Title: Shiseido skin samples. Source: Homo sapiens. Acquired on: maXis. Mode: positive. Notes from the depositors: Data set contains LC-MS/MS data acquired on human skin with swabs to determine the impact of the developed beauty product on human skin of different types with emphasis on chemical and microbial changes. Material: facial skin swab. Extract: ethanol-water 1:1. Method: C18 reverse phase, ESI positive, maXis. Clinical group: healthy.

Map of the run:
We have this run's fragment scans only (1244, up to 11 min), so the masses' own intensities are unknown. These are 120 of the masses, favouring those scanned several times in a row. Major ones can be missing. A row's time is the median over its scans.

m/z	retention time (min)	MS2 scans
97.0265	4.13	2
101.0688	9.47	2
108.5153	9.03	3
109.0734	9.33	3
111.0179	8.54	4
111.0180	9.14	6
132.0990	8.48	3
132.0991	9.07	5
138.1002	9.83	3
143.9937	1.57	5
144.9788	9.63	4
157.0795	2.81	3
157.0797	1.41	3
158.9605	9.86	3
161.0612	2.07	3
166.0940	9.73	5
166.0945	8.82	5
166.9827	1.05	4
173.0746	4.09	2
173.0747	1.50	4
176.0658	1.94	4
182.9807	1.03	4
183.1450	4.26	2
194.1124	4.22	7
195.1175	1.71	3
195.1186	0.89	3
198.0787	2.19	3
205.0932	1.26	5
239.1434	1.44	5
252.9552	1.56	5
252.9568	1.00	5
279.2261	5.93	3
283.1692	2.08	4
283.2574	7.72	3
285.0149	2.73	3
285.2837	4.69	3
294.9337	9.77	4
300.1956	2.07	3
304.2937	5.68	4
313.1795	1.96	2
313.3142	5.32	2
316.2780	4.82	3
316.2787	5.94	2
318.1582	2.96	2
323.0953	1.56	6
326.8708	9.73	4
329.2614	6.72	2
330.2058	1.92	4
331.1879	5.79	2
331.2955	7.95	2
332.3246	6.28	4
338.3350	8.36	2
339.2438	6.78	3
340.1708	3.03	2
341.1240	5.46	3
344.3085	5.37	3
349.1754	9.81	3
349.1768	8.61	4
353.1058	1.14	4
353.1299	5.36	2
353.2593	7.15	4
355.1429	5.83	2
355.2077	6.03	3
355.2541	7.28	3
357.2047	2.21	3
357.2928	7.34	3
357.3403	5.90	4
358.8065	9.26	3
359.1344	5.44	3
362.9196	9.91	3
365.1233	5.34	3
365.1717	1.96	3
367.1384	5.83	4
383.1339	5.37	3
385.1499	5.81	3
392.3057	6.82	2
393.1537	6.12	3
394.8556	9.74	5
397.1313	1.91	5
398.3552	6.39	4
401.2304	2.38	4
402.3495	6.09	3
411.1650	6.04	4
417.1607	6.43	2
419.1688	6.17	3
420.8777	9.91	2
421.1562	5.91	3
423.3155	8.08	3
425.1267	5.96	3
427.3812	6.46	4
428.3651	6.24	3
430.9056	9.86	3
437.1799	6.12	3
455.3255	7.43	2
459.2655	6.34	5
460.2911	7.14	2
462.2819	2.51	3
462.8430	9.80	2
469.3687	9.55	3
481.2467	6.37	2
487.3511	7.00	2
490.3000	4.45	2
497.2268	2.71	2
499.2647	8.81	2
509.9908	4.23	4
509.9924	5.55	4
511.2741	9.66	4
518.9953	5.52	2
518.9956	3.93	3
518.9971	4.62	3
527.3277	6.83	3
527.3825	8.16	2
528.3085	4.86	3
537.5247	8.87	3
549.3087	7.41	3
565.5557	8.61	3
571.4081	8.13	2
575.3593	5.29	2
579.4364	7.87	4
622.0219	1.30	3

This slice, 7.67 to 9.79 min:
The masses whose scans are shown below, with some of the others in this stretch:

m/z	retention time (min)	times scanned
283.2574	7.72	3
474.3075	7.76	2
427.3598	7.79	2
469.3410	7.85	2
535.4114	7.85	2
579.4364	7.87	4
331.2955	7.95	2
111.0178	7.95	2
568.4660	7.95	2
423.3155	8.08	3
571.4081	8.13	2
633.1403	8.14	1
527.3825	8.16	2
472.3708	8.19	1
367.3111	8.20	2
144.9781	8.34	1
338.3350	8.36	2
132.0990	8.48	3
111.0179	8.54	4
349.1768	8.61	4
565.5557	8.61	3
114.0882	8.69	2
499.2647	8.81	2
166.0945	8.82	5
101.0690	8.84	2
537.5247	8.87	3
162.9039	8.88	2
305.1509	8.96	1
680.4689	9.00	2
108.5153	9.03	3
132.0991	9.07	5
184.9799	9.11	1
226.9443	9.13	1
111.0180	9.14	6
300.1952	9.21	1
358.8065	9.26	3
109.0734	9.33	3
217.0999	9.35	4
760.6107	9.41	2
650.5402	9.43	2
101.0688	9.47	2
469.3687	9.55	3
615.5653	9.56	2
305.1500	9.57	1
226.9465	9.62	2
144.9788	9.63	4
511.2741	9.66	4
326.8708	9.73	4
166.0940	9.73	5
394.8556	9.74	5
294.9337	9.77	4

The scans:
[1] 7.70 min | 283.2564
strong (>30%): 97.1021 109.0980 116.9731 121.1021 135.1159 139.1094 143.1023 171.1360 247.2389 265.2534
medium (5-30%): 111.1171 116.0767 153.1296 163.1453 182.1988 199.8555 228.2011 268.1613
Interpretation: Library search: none. Formula: undetermined.

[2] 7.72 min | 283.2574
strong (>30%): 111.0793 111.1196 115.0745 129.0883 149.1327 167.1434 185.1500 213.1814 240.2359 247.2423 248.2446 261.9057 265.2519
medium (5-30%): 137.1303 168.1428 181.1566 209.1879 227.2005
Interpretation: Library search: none. Formula: undetermined.

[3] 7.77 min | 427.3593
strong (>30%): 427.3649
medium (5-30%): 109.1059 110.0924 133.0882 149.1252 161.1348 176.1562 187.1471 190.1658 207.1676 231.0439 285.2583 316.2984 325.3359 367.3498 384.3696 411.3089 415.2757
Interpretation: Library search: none. Formula: undetermined.

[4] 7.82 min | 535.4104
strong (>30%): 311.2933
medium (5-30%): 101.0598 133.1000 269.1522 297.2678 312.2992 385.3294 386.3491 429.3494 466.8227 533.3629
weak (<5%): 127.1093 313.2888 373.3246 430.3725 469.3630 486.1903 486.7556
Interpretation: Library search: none. Candidate ion formulas, none certain: C31H55N2O5+, score 0.12.

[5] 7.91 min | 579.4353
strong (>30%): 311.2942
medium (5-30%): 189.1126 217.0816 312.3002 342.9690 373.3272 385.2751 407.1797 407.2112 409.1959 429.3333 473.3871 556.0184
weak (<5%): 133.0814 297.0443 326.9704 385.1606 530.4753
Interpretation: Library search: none. Candidate ion formulas, none certain: C31H64O7P+, score 0.25.

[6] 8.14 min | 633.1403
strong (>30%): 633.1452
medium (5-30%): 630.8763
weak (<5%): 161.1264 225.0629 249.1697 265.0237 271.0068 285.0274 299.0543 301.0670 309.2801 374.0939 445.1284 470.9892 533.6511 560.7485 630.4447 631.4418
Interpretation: Ion formula probably C27H30NaO16+. A better scan would help confirm this.

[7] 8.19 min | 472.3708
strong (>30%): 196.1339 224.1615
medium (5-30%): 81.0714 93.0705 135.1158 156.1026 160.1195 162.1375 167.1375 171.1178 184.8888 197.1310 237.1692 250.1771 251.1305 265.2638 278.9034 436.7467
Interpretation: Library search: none. Formula: undetermined. Low-mass fragments fit 93.0705 C7H9+, 81.0714 C6H9+.

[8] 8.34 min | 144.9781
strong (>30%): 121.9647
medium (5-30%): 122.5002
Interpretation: Likely inorganic or metal-containing ion. A better scan would help confirm this.

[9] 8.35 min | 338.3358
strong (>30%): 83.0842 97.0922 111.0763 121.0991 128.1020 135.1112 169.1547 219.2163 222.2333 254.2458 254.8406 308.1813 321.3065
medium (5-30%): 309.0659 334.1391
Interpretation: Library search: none. Formula: undetermined. Low-mass fragments fit 135.1112 C5H15N2O2+, 83.0842 C6H11+.

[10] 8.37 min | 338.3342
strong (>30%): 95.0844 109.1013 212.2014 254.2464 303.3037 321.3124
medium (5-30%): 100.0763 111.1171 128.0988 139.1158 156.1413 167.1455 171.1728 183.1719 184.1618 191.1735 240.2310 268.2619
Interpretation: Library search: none. Formula: undetermined. Low-mass fragments fit 111.1171 C8H15+.

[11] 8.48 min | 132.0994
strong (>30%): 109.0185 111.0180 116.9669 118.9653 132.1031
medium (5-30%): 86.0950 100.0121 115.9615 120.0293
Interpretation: Ion C6H14NO2+, likely [M+H]+ of C6H13NO2; structure open. Some main peaks are unassigned, so the spectrum may be mixed.

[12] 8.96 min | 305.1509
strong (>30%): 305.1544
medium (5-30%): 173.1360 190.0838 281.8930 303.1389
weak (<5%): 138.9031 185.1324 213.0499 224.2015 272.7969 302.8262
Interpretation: Ion formula probably C19H22NaO2+. This ion alone may not settle the call.

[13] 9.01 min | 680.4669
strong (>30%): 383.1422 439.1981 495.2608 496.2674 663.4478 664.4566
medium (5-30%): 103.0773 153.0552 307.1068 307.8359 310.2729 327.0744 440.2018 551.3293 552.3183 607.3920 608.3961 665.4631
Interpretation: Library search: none. Formula: undetermined. Low-mass fragments fit 103.0773 C5H11O2+.

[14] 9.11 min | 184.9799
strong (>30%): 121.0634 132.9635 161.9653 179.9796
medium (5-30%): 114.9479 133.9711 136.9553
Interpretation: Likely inorganic or metal-containing ion.

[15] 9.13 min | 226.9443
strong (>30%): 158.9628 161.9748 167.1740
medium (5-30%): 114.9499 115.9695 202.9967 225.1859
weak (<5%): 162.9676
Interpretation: Likely inorganic or metal-containing ion. A better scan would help confirm this.

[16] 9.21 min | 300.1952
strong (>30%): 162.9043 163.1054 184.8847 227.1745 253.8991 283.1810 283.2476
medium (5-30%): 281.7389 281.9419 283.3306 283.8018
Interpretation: Ion formula probably C19H26NO2+. A better scan would help confirm this. Some main peaks are unassigned, so the spectrum may be mixed.

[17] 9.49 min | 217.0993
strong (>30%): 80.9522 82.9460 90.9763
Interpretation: Likely inorganic or metal-containing ion. A better scan would help confirm this.

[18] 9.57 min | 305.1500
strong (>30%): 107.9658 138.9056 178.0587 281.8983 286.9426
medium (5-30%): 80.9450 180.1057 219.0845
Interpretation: Ion formula probably C16H22ClN4+. A better scan would help confirm this.

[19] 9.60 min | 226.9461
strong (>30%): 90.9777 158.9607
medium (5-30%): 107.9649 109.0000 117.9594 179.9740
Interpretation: Likely inorganic or metal-containing ion. A better scan would help confirm this.

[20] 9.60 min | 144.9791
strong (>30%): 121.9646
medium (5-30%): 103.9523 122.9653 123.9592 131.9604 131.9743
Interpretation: Likely inorganic or metal-containing ion. A better scan would help confirm this.

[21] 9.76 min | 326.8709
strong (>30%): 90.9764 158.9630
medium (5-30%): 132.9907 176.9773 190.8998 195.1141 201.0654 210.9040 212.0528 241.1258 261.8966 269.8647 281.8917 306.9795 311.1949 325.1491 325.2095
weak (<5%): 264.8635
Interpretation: Likely inorganic or metal-containing ion. A better scan would help confirm this.

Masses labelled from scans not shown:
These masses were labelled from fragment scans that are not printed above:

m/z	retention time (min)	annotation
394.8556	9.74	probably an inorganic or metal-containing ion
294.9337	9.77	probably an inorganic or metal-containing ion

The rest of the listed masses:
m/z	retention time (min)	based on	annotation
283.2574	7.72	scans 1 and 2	unassigned
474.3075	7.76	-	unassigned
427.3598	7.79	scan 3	unassigned
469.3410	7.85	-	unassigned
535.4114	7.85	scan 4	unassigned
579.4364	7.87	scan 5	unassigned
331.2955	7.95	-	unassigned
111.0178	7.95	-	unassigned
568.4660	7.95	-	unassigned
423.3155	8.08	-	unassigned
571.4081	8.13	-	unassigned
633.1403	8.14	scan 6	tentatively C27H30NaO16+
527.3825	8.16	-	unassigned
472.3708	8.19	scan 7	unassigned
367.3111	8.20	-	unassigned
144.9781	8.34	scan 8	probably an inorganic or metal-containing ion
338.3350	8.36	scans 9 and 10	unassigned
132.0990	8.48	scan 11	probably C6H13NO2 [M+H]+ (the spectrum may be mixed)
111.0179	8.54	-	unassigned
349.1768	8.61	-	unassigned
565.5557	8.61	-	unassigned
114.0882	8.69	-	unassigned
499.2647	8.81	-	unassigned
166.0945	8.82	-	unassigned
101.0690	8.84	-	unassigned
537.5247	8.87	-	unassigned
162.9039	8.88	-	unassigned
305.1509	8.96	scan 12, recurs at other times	tentatively C19H22NaO2+ (perhaps background, or a peak's tail)
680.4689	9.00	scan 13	unassigned
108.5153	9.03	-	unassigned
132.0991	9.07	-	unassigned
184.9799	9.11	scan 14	probably an inorganic or metal-containing ion
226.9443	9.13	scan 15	probably an inorganic or metal-containing ion
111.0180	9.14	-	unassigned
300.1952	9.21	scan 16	tentatively C19H26NO2+ (the spectrum may be mixed)
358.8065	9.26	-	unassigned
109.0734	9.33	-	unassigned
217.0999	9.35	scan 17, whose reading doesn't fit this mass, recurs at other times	unassigned (perhaps background, or a peak's tail)
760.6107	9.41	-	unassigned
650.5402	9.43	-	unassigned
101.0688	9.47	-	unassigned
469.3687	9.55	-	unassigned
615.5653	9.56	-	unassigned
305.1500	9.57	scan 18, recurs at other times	tentatively C16H22ClN4+ (perhaps background, or a peak's tail)
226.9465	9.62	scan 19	probably an inorganic or metal-containing ion
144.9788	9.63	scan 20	probably an inorganic or metal-containing ion
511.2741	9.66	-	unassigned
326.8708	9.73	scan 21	probably an inorganic or metal-containing ion
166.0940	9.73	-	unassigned